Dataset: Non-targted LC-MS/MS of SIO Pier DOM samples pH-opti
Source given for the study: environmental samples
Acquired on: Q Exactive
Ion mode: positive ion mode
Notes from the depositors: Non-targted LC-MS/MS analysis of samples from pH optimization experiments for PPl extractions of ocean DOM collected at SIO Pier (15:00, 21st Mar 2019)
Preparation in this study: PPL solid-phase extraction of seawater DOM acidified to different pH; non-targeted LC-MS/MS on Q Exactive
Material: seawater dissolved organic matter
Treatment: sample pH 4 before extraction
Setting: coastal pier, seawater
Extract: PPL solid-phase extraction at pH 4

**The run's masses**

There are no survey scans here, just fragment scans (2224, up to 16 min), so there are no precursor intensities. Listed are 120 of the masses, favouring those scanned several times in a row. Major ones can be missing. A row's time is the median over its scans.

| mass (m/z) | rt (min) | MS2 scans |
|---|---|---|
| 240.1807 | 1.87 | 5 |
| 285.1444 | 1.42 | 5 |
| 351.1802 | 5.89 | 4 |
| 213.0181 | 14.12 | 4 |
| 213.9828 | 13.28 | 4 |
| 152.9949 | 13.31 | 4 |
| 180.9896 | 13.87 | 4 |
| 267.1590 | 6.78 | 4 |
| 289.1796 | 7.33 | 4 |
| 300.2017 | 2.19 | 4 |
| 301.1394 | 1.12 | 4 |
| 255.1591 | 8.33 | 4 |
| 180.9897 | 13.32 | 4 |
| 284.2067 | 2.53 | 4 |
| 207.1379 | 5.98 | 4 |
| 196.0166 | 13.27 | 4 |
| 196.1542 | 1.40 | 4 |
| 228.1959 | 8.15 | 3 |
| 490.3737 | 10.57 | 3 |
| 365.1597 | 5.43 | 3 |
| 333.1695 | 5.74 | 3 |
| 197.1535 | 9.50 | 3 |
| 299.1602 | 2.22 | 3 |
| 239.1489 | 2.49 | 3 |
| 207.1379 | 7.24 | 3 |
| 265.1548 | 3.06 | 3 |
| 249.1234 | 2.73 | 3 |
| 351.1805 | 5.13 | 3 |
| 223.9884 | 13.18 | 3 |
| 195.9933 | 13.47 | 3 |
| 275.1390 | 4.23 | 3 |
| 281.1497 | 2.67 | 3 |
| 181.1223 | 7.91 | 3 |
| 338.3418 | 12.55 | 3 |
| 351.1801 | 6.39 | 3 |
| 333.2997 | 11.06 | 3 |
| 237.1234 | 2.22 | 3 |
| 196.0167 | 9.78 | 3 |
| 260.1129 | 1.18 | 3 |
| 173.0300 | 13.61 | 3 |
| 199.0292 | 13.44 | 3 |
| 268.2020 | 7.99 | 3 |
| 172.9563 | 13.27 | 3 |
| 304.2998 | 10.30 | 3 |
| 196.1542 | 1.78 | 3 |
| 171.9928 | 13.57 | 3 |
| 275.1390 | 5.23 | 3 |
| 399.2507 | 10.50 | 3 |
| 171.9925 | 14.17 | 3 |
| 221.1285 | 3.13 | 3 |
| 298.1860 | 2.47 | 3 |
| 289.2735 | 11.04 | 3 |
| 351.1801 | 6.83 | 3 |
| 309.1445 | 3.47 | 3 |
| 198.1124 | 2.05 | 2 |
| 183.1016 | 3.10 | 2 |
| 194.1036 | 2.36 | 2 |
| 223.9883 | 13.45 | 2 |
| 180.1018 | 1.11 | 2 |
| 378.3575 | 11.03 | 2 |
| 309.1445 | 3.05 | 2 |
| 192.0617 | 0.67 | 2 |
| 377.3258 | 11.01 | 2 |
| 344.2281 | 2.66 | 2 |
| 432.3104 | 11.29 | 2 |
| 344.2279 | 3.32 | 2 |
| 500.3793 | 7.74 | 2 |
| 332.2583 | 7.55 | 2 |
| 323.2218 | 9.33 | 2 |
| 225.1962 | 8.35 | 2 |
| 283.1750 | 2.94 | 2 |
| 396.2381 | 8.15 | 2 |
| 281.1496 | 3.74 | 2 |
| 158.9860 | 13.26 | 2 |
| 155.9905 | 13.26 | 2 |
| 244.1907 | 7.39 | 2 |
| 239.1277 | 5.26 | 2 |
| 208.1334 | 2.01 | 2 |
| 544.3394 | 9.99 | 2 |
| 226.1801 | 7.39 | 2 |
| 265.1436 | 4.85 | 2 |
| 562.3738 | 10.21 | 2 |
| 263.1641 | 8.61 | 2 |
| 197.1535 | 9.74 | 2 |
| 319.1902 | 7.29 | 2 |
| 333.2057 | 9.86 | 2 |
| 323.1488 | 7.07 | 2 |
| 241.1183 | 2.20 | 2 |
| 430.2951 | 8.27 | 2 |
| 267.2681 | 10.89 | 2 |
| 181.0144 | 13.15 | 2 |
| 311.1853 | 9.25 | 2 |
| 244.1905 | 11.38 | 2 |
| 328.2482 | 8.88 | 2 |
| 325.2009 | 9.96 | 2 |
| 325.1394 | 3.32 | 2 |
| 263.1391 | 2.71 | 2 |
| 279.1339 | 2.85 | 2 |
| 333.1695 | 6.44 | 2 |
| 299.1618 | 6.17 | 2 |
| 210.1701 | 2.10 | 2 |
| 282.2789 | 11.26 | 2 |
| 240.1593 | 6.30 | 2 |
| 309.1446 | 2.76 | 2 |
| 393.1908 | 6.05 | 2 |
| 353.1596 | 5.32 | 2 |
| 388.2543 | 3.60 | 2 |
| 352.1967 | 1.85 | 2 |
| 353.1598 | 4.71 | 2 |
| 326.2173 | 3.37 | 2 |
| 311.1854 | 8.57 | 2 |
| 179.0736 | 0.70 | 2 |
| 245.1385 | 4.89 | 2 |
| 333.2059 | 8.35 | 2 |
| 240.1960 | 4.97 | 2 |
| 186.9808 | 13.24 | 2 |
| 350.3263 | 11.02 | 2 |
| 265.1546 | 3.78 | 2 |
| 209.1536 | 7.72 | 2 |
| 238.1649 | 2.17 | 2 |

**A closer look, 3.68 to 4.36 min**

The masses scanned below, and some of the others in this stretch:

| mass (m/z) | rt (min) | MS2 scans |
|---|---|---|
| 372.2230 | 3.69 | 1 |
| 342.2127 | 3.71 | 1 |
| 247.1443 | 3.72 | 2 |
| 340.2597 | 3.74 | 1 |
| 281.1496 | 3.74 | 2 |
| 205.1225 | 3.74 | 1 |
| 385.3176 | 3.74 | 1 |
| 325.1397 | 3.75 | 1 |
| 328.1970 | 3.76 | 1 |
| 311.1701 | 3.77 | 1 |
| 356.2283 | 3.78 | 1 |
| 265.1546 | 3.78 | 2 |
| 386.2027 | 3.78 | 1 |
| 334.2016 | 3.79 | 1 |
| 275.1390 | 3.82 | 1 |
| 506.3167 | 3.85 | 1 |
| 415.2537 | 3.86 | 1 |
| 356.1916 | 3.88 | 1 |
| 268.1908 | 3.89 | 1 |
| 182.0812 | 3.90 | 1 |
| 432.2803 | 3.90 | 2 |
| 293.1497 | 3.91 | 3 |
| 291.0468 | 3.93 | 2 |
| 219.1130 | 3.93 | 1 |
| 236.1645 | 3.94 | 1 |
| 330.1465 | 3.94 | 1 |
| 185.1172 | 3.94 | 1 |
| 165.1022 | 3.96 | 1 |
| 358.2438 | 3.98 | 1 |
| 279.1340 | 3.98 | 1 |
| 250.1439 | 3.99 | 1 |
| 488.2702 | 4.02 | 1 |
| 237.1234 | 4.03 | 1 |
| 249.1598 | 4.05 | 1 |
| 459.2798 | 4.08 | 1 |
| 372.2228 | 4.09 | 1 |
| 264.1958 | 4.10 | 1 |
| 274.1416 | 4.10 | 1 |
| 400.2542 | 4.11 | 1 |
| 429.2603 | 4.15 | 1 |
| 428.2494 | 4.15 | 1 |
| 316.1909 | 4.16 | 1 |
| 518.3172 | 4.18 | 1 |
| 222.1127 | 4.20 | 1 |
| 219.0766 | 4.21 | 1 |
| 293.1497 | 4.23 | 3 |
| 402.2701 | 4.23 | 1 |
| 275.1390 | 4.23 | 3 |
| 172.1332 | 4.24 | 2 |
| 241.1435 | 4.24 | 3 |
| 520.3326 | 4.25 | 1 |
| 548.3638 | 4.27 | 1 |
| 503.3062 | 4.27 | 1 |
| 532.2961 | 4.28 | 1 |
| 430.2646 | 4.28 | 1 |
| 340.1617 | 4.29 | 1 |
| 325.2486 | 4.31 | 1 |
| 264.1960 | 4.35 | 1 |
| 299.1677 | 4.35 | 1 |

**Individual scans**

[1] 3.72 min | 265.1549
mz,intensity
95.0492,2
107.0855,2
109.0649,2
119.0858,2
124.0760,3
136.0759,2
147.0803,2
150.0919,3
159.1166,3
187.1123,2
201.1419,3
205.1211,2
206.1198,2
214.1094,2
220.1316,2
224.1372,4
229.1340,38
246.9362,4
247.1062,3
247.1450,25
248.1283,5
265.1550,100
Ion formula C14H21N2O3+; adduct and structure open.
Peaks:
  95.0492: C6H7O+
  107.0855: C8H11+
  109.0649: C7H9O+
  119.0858: C9H11+
  124.0760: C7H10NO+
  136.0759: C8H10NO+
  147.0803: C10H11O+
  150.0919: C9H12NO+
  159.1166: C12H15+
  187.1123: C13H15O+
  229.1340: C14H17N2O+
  248.1283: C14H18NO3+
  265.1550: C14H21N2O3+ precursor

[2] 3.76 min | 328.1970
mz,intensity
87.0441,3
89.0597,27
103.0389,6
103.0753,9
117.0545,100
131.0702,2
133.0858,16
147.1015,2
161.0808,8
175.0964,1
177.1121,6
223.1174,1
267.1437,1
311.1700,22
[M+NH4]+ of C13H26O8, probably COC(=O)COCCOCCOCCOCCOCCO.
Peaks:
  89.0597: C4H9O2+
  103.0389: C4H7O3+
  103.0753: C5H11O2+
  117.0545: C5H9O3+
  133.0858: C6H13O3+
  161.0808: C7H13O4+
  177.1121: C8H17O4+
  311.1700: C13H27O8+
Possible structures for C13H26O8 [M+NH4]+ (probability):
  0.73 COC(=O)COCCOCCOCCOCCOCCO
  0.27 none of these

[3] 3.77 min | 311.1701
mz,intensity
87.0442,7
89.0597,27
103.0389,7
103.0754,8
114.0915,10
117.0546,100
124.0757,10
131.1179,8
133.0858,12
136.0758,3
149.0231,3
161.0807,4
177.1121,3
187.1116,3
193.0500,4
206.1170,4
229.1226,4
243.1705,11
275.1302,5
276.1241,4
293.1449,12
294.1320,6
Comes out with scan 2, and together they fit one molecule, C13H26O8, as [M+NH4]+ there and [M+H]+ here. The ion is then C13H27O8+.
Peaks:
  87.0442: C4H7O2+
  89.0597: C4H9O2+
  103.0389: C4H7O3+
  103.0754: C5H11O2+
  117.0546: C5H9O3+
  133.0858: C6H13O3+

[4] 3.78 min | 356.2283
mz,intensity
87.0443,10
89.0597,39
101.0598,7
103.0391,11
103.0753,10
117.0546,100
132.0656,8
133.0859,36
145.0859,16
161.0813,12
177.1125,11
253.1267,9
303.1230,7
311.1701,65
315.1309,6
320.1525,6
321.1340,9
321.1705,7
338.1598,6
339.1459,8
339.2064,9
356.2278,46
C15H34NO8+; most likely C15H30O8 as [M+NH4]+. No structure assigned.
Peaks:
  87.0443: C4H7O2+
  89.0597: C4H9O2+
  101.0598: C5H9O2+
  103.0391: C4H7O3+
  103.0753: C5H11O2+
  117.0546: C5H9O3+
  133.0859: C6H13O3+
  145.0859: C7H13O3+
  161.0813: C7H13O4+
  177.1125: C8H17O4+
  311.1701: C13H27O8+
  356.2278: C15H34NO8+ precursor
Possible structures for C15H30O8 [M+NH4]+ (probability):
  0.29 COCCOCCOCCOCCOCCOCCC(=O)OC
  0.71 none of these

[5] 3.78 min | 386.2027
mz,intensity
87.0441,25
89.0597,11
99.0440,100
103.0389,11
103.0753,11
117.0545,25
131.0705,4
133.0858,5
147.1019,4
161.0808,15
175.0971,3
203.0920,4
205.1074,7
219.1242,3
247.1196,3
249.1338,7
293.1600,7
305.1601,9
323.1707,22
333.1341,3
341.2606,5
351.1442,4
C15H32NO10+; most likely C15H28O10 as [M+NH4]+. No structure assigned.
Peaks:
  87.0441: C4H7O2+
  89.0597: C4H9O2+
  99.0440: C5H7O2+
  103.0389: C4H7O3+
  103.0753: C5H11O2+
  117.0545: C5H9O3+
  131.0705: C6H11O3+
  133.0858: C6H13O3+
  147.1019: C7H15O3+
  161.0808: C7H13O4+
  205.1074: C9H17O5+
  249.1338: C11H21O6+
  293.1600: C13H25O7+
  305.1601: C14H25O7+
  323.1707: C14H27O8+

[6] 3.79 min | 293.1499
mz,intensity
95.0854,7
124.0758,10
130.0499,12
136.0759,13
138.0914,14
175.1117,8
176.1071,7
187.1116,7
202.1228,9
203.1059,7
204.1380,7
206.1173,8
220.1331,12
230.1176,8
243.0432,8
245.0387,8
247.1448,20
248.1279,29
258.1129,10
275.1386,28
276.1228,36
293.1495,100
Ion formula probably C15H21N2O4+.
Peaks:
  95.0854: C7H11+
  124.0758: C7H10NO+
  130.0499: C5H8NO3+
  136.0759: C8H10NO+
  138.0914: C8H12NO+
  175.1117: C12H15O+
  176.1071: C11H14NO+
  187.1116: C13H15O+
  202.1228: C13H16NO+
  203.1059: C13H15O2+
  204.1380: C13H18NO+
  206.1173: C12H16NO2+
  220.1331: C13H18NO2+
  230.1176: C14H16NO2+
  247.1448: C14H19N2O2+
  248.1279: C14H18NO3+
  258.1129: C15H16NO3+
  275.1386: C15H19N2O3+
  276.1228: C15H18NO4+
  293.1495: C15H21N2O4+ precursor

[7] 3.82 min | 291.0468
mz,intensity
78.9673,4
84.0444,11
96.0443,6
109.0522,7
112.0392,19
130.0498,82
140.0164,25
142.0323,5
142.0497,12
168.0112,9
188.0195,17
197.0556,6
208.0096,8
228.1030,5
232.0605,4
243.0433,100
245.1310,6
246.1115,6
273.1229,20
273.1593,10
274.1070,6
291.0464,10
C10H15N2O4S2+; most likely C10H14N2O4S2 as [M+H]+. No structure assigned. Likely class: Carboxylic acids and derivatives.
Peaks:
  84.0444: C4H6NO+
  96.0443: C5H6NO+
  112.0392: C5H6NO2+
  130.0498: C5H8NO3+
  140.0164: C6H6NOS+
  142.0323: C6H8NOS+
  142.0497: C6H8NO3+
  168.0112: C7H6NO2S+
  188.0195: C7H10NOS2+
  197.0556: C8H9N2O4+
  208.0096: C6H10NO3S2+
  243.0433: C9H11N2O4S+
  291.0464: C10H15N2O4S2+ precursor

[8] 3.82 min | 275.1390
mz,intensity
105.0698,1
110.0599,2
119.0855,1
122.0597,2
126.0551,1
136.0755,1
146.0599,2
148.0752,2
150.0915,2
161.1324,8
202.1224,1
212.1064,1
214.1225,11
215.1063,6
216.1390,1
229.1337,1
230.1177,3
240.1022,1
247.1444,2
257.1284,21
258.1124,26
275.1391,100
Ion formula C15H19N2O3+; adduct and structure open.
Peaks:
  105.0698: C8H9+
  110.0599: C6H8NO+
  119.0855: C9H11+
  122.0597: C7H8NO+
  126.0551: C6H8NO2+
  136.0755: C8H10NO+
  146.0599: C9H8NO+
  148.0752: C9H10NO+
  150.0915: C9H12NO+
  161.1324: C12H17+
  202.1224: C13H16NO+
  212.1064: C14H14NO+
  214.1225: C14H16NO+
  215.1063: C14H15O2+
  216.1390: C14H18NO+
  230.1177: C14H16NO2+
  240.1022: C15H14NO2+
  247.1444: C14H19N2O2+
  257.1284: C15H17N2O2+
  258.1124: C15H16NO3+
  275.1391: C15H19N2O3+ precursor

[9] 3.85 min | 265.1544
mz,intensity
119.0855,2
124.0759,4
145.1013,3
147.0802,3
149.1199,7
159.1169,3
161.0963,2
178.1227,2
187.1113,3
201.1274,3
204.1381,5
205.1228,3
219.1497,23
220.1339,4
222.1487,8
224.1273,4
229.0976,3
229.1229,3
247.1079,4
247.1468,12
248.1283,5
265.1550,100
Ion formula probably C14H21N2O3+.
Peaks:
  119.0855: C9H11+
  124.0759: C7H10NO+
  145.1013: C11H13+
  147.0802: C10H11O+
  149.1199: C10H15N+•
  159.1169: C12H15+
  161.0963: C11H13O+
  178.1227: C11H16NO+
  187.1113: C13H15O+
  204.1381: C13H18NO+
  205.1228: C13H17O2+
  219.1497: C13H19N2O+
  220.1339: C13H18NO2+
  222.1487: C13H20NO2+
  224.1273: C12H18NO3+
  248.1283: C14H18NO3+
  265.1550: C14H21N2O3+ precursor

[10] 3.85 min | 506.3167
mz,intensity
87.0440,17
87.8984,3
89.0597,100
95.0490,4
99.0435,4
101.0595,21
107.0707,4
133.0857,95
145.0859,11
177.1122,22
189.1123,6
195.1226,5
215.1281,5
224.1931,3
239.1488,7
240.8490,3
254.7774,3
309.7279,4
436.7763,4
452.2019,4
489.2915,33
C21H48NO12+; most likely C21H44O12 as [M+NH4]+. No structure assigned.
Peaks:
  87.0440: C4H7O2+
  89.0597: C4H9O2+
  95.0490: C6H7O+
  99.0435: C5H7O2+
  101.0595: C5H9O2+
  107.0707: C4H11O3+
  133.0857: C6H13O3+
  145.0859: C7H13O3+
  177.1122: C8H17O4+
  189.1123: C9H17O4+
  195.1226: C8H19O5+
  215.1281: C11H19O4+
  239.1488: C10H23O6+
  489.2915: C21H45O12+
Possible structures for C21H44O12 [M+NH4]+ (probability):
  0.06 OCCOCCOCCOCCOCCOCC(O)COCCOCCOCCOCCO (in silico)
  0.06 OCCOCCOCCOCCOCCOCCOCC(O)COCCOCCOCCO (in silico)
  0.88 none of these

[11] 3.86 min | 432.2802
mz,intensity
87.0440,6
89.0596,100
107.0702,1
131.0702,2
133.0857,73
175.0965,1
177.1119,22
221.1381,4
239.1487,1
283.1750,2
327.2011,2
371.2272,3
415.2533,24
[M+NH4]+ of C18H38O10, probably Nonaethylene glycol, OCCOCCOCCOCCOCCOCCOCCOCCOCCO.
Peaks:
  87.0440: C4H7O2+
  89.0596: C4H9O2+
  133.0857: C6H13O3+
  177.1119: C8H17O4+
  221.1381: C10H21O5+
  415.2533: C18H39O10+
Possible structures for C18H38O10 [M+NH4]+ (probability):
  0.88 Nonaethylene glycol, OCCOCCOCCOCCOCCOCCOCCOCCOCCO
  0.12 none of these

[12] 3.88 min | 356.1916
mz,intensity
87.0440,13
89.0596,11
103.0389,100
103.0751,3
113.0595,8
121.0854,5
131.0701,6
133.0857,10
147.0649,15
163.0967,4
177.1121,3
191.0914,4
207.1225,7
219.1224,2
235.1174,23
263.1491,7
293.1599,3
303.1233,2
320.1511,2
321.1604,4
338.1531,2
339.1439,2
C14H30NO9+; most likely C14H26O9 as [M+NH4]+. No structure assigned. Likely class: Carboxylic acids and derivatives.
Peaks:
  87.0440: C4H7O2+
  89.0596: C4H9O2+
  103.0389: C4H7O3+
  113.0595: C6H9O2+
  121.0854: C5H13O3+
  131.0701: C6H11O3+
  133.0857: C6H13O3+
  147.0649: C6H11O4+
  207.1225: C9H19O5+
  235.1174: C10H19O6+
  263.1491: C12H23O6+

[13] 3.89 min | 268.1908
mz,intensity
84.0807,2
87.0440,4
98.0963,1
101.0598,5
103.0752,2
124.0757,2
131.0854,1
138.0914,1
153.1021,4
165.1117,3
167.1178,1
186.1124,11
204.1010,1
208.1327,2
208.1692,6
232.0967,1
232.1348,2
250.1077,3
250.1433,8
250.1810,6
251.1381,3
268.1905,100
C15H26NO3+; most likely C15H25NO3 as [M+H]+. No structure assigned.
Peaks:
  84.0807: C5H10N+
  87.0440: C4H7O2+
  98.0963: C6H12N+
  101.0598: C5H9O2+
  103.0752: C5H11O2+
  124.0757: C7H10NO+
  131.0854: C10H11+
  138.0914: C8H12NO+
  186.1124: C9H16NO3+
  208.1327: C12H18NO2+
  208.1692: C13H22NO+
  250.1810: C15H24NO2+
  268.1905: C15H26NO3+ precursor

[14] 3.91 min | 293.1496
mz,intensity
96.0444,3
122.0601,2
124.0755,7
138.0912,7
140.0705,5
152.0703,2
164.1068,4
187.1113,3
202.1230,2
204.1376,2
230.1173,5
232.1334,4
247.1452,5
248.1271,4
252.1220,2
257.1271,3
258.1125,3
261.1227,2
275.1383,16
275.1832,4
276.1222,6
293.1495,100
Ion formula C15H21N2O4+; adduct and structure open.
Peaks:
  96.0444: C5H6NO+
  122.0601: C7H8NO+
  124.0755: C7H10NO+
  138.0912: C8H12NO+
  140.0705: C7H10NO2+
  152.0703: C8H10NO2+
  164.1068: C10H14NO+
  187.1113: C13H15O+
  202.1230: C13H16NO+
  204.1376: C13H18NO+
  230.1173: C14H16NO2+
  232.1334: C14H18NO2+
  248.1271: C14H18NO3+
  252.1220: C13H18NO4+
  258.1125: C15H16NO3+
  261.1227: C14H17N2O3+
  275.1383: C15H19N2O3+
  276.1222: C15H18NO4+
  293.1495: C15H21N2O4+ precursor
Possible structures for C15H20N2O4 [M+H]+ (probability):
  0.14 Epiderstatin, CC1CC(C)C(O)=NC1=CC(=O)CC1CC(=O)N=C(O)C1
  0.08 Bripiodionen, CC(C)C1OC(=C2C(=O)C(CC(N)=O)N=C2O)C=CC1C
  0.06 CC1CC(C)C(=O)C(C(=N)CC2CC(=O)NC(=O)C2)C1=O
  0.03 CC1(C)CC(=O)C(C(=N)CC2CC(=O)NC(=O)C2)=C(O)C1
  0.69 none of these

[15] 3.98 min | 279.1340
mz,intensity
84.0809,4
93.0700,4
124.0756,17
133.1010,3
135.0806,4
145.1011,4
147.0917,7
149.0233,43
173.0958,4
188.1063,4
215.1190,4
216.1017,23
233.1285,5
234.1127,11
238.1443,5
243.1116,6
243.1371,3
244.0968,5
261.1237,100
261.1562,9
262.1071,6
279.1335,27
Ion formula probably C14H19N2O4+.
Peaks:
  84.0809: C5H10N+
  93.0700: C7H9+
  124.0756: C7H10NO+
  145.1011: C11H13+
  147.0917: C9H11N2+
  149.0233: C8H5O3+
  216.1017: C13H14NO2+
  233.1285: C13H17N2O2+
  234.1127: C13H16NO3+
  244.0968: C14H14NO3+
  261.1237: C14H17N2O3+
  262.1071: C14H16NO4+
  279.1335: C14H19N2O4+ precursor

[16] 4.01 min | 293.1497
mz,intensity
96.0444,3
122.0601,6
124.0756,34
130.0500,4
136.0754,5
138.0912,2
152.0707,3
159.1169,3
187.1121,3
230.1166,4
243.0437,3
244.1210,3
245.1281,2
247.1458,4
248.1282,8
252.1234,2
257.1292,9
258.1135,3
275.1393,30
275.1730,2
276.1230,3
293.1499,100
C15H21N2O4+; most likely C15H20N2O4 as [M+H]+. No structure assigned.
Peaks:
  96.0444: C5H6NO+
  122.0601: C7H8NO+
  124.0756: C7H10NO+
  130.0500: C5H8NO3+
  136.0754: C8H10NO+
  138.0912: C8H12NO+
  152.0707: C8H10NO2+
  159.1169: C12H15+
  187.1121: C13H15O+
  230.1166: C14H16NO2+
  245.1281: C14H17N2O2+
  248.1282: C14H18NO3+
  252.1234: C13H18NO4+
  257.1292: C15H17N2O2+
  275.1393: C15H19N2O3+
  276.1230: C15H18NO4+
  293.1499: C15H21N2O4+ precursor

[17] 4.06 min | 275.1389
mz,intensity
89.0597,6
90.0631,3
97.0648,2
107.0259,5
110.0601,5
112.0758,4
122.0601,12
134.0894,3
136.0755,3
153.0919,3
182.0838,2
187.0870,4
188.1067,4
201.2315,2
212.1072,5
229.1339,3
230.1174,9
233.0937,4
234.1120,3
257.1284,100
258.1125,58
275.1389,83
Ion formula C15H19N2O3+; adduct and structure open.
Peaks:
  110.0601: C6H8NO+
  112.0758: C6H10NO+
  122.0601: C7H8NO+
  188.1067: C12H14NO+
  212.1072: C14H14NO+
  230.1174: C14H16NO2+
  257.1284: C15H17N2O2+
  258.1125: C15H16NO3+
  275.1389: C15H19N2O3+ precursor

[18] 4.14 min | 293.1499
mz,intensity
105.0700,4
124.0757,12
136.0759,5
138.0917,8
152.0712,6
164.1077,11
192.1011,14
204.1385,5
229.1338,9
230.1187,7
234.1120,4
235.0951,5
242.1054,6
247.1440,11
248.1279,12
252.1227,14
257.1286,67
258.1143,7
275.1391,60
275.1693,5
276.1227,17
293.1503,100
Ion formula probably C15H21N2O4+.
Peaks:
  105.0700: C8H9+
  124.0757: C7H10NO+
  136.0759: C8H10NO+
  138.0917: C8H12NO+
  152.0712: C8H10NO2+
  164.1077: C10H14NO+
  192.1011: C11H14NO2+
  204.1385: C13H18NO+
  229.1338: C14H17N2O+
  234.1120: C13H16NO3+
  247.1440: C14H19N2O2+
  248.1279: C14H18NO3+
  252.1227: C13H18NO4+
  257.1286: C15H17N2O2+
  275.1391: C15H19N2O3+
  276.1227: C15H18NO4+
  293.1503: C15H21N2O4+ precursor
Possible structures for C15H20N2O4 [M+H]+ (probability):
  0.19 Epiderstatin, CC1CC(C)C(O)=NC1=CC(=O)CC1CC(=O)N=C(O)C1
  0.06 CC1CC(C)C(O)=C(C(=N)CC2CC(=O)NC(=O)C2)C1=O
  0.05 Bripiodionen, CC(C)C1OC(=C2C(=O)C(CC(N)=O)N=C2O)C=CC1C
  0.70 none of these

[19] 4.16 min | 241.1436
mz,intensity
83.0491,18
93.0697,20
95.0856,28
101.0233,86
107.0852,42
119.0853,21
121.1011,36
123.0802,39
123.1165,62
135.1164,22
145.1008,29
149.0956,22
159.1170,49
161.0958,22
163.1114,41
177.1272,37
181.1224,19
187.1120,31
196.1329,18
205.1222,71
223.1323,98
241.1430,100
Ion formula C13H21O4+; adduct and structure open.
Peaks:
  83.0491: C5H7O+
  93.0697: C7H9+
  95.0856: C7H11+
  101.0233: C4H5O3+
  107.0852: C8H11+
  119.0853: C9H11+
  121.1011: C9H13+
  123.0802: C8H11O+
  123.1165: C9H15+
  135.1164: C10H15+
  145.1008: C11H13+
  149.0956: C10H13O+
  159.1170: C12H15+
  161.0958: C11H13O+
  163.1114: C11H15O+
  177.1272: C12H17O+
  181.1224: C11H17O2+
  187.1120: C13H15O+
  205.1222: C13H17O2+
  223.1323: C13H19O3+
  241.1430: C13H21O4+ precursor

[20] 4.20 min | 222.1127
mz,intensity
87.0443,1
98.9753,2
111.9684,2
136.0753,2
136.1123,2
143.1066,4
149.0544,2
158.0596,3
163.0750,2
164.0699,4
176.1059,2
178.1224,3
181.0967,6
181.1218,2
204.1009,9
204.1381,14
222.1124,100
Ion formula probably C12H16NO3+.

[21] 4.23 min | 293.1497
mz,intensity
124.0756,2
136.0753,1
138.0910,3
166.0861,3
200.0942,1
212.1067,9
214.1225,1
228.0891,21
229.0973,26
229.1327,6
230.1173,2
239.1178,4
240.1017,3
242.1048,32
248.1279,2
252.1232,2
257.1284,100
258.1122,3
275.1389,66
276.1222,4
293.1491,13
C15H21N2O4+; most likely C15H20N2O4 as [M+H]+. No structure assigned.
Peaks:
  212.1067: C14H14NO+
  228.0891: C13H12N2O2+•
  229.0973: C13H13N2O2+
  229.1327: C14H17N2O+
  242.1048: C14H14N2O2+•
  257.1284: C15H17N2O2+
  275.1389: C15H19N2O3+
  293.1491: C15H21N2O4+ precursor

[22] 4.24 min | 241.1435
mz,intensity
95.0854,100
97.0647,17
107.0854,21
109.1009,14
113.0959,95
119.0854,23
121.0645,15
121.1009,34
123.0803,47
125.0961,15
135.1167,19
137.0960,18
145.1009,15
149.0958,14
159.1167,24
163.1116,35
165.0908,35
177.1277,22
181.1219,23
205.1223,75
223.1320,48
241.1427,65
C13H21O4+; most likely C13H20O4 as [M+H]+. No structure assigned.
Peaks:
  95.0854: C7H11+
  97.0647: C6H9O+
  107.0854: C8H11+
  109.1009: C8H13+
  113.0959: C7H13O+
  119.0854: C9H11+
  121.0645: C8H9O+
  121.1009: C9H13+
  123.0803: C8H11O+
  125.0961: C8H13O+
  135.1167: C10H15+
  137.0960: C9H13O+
  145.1009: C11H13+
  149.0958: C10H13O+
  159.1167: C12H15+
  163.1116: C11H15O+
  165.0908: C10H13O2+
  177.1277: C12H17O+
  181.1219: C11H17O2+
  205.1223: C13H17O2+
  223.1320: C13H19O3+
  241.1427: C13H21O4+ precursor

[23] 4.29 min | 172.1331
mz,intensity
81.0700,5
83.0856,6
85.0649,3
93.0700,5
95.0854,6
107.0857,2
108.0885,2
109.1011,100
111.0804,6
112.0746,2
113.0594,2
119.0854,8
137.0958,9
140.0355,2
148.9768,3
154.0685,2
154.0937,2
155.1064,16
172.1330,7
Ion formula C9H18NO2+; adduct and structure open.
Peaks:
  81.0700: C6H9+
  83.0856: C6H11+
  93.0700: C7H9+
  95.0854: C7H11+
  109.1011: C8H13+
  111.0804: C7H11O+
  119.0854: C9H11+
  137.0958: C9H13O+
  155.1064: C9H15O2+
  172.1330: C9H18NO2+ precursor

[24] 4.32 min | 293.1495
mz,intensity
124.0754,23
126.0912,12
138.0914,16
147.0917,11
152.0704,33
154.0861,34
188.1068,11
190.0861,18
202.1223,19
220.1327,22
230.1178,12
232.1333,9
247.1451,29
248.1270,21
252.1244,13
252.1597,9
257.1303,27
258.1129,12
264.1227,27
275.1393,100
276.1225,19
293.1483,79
Ion formula C15H21N2O4+; adduct and structure open.
Peaks:
  124.0754: C7H10NO+
  126.0912: C7H12NO+
  138.0914: C8H12NO+
  147.0917: C9H11N2+
  152.0704: C8H10NO2+
  154.0861: C8H12NO2+
  188.1068: C12H14NO+
  190.0861: C11H12NO2+
  202.1223: C13H16NO+
  220.1327: C13H18NO2+
  230.1178: C14H16NO2+
  232.1333: C14H18NO2+
  248.1270: C14H18NO3+
  258.1129: C15H16NO3+
  264.1227: C14H18NO4+
  275.1393: C15H19N2O3+
  276.1225: C15H18NO4+
  293.1483: C15H21N2O4+ precursor
Possible structures for C15H20N2O4 [M+H]+ (probability):
  0.31 Epiderstatin, CC1CC(C)C(O)=NC1=CC(=O)CC1CC(=O)N=C(O)C1
  0.09 Bripiodionen, CC(C)C1OC(=C2C(=O)C(CC(N)=O)N=C2O)C=CC1C
  0.03 CC1CC(C)C(O)=C(C(=N)CC2CC(=O)NC(=O)C2)C1=O
  0.57 none of these

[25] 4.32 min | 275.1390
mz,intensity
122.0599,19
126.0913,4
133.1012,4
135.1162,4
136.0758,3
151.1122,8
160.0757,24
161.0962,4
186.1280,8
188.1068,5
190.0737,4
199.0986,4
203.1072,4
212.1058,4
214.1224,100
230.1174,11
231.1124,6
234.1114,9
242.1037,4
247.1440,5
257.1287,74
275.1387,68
Ion formula C15H19N2O3+; adduct and structure open.
Peaks:
  122.0599: C7H8NO+
  133.1012: C10H13+
  151.1122: C10H15O+
  160.0757: C10H10NO+
  186.1280: C13H16N+
  188.1068: C12H14NO+
  203.1072: C13H15O2+
  214.1224: C14H16NO+
  230.1174: C14H16NO2+
  231.1124: C13H15N2O2+
  234.1114: C13H16NO3+
  247.1440: C14H19N2O2+
  257.1287: C15H17N2O2+
  275.1387: C15H19N2O3+ precursor

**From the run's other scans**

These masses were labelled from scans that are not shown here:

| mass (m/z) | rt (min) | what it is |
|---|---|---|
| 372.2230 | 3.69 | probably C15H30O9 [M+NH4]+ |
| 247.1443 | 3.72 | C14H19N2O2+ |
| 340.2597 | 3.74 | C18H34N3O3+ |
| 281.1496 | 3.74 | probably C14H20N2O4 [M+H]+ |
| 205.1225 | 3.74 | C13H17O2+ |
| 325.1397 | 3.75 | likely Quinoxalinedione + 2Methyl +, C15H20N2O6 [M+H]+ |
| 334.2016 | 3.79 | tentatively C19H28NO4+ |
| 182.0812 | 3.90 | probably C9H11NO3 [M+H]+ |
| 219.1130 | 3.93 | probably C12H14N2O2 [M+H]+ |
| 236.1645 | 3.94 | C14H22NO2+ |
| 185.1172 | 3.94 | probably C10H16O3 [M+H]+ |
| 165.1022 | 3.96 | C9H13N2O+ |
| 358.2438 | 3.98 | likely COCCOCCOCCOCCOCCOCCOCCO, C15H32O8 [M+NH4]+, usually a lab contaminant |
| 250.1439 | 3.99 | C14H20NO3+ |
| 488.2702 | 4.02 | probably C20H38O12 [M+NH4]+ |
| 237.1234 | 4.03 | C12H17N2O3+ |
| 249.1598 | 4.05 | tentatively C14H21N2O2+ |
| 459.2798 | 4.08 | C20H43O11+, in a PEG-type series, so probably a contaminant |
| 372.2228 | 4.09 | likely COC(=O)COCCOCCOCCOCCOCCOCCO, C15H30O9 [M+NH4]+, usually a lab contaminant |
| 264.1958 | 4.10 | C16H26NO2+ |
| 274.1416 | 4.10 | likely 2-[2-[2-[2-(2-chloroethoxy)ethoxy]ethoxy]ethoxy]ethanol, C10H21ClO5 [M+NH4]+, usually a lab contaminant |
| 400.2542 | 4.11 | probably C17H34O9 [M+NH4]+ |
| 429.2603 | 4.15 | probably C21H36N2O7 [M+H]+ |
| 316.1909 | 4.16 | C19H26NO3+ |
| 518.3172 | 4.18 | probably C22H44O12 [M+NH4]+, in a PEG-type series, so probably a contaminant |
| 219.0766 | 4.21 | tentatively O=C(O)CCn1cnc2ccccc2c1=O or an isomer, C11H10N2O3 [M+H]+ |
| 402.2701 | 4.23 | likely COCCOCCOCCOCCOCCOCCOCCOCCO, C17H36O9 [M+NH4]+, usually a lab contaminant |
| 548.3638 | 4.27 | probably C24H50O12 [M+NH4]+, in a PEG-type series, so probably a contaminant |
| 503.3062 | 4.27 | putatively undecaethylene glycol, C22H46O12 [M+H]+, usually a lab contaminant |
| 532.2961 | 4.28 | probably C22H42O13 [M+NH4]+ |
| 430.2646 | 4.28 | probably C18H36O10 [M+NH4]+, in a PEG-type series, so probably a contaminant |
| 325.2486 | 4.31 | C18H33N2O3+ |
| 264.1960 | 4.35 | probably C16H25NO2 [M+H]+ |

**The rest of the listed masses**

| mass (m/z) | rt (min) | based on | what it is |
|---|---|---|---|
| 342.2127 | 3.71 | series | likely a PEG-type polymer or detergent, one of a series 44.026 Da apart in neutral mass |
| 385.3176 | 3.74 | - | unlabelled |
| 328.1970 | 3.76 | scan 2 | likely COC(=O)COCCOCCOCCOCCOCCO, C13H26O8 [M+NH4]+, usually a lab contaminant |
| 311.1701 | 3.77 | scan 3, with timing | probably [M+H]+ of the molecule that gives 328.1970 (likely COC(=O)COCCOCCOCCOCCOCCO), usually a lab contaminant |
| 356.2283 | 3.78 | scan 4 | probably C15H30O8 [M+NH4]+ |
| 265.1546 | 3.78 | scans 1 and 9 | C14H21N2O3+ |
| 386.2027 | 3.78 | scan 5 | probably C15H28O10 [M+NH4]+ |
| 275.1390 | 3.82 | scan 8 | C15H19N2O3+ |
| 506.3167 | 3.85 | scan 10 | probably C21H44O12 [M+NH4]+ |
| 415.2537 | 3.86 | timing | probably [M+H]+ of the molecule that gives 432.2803 (likely Nonaethylene glycol), usually a lab contaminant |
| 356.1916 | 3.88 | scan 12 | probably C14H26O9 [M+NH4]+ |
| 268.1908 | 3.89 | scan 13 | probably C15H25NO3 [M+H]+ |
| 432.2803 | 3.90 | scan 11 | likely Nonaethylene glycol, C18H38O10 [M+NH4]+, usually a lab contaminant |
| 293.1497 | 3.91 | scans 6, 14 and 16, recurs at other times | probably C15H20N2O4 [M+H]+ (perhaps background, or a peak's tail) |
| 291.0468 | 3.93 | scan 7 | probably C10H14N2O4S2 [M+H]+ |
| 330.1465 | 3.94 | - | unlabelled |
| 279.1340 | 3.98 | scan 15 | tentatively C14H19N2O4+ |
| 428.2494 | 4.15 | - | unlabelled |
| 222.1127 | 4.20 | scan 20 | tentatively C12H16NO3+ |
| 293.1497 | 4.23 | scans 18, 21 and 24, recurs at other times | probably C15H20N2O4 [M+H]+ (perhaps background, or a peak's tail) |
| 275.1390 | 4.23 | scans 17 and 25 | C15H19N2O3+ |
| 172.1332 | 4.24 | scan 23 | C9H18NO2+ |
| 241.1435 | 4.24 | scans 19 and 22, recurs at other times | probably C13H20O4 [M+H]+ (perhaps background, or a peak's tail) |
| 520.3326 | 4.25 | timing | probably [M+NH4]+ of the molecule that gives 503.3062 (putatively undecaethylene glycol), usually a lab contaminant |
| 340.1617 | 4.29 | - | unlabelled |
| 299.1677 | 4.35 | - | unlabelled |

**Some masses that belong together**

- At 3.76 min, 2 masses probably come from one molecule, likely COC(=O)COCCOCCOCCOCCOCCO (C13H26O8), usually a lab contaminant: 328.1970 [M+NH4]+ and 311.1701 [M+H]+.
- At 3.90 min, 2 masses probably come from one molecule, likely Nonaethylene glycol (C18H38O10), usually a lab contaminant: 432.2803 [M+NH4]+ and 415.2537 [M+H]+.
- At 4.27 min, 2 masses probably come from one molecule, putatively undecaethylene glycol (C22H46O12), usually a lab contaminant: 503.3062 [M+H]+ and 520.3326 [M+NH4]+.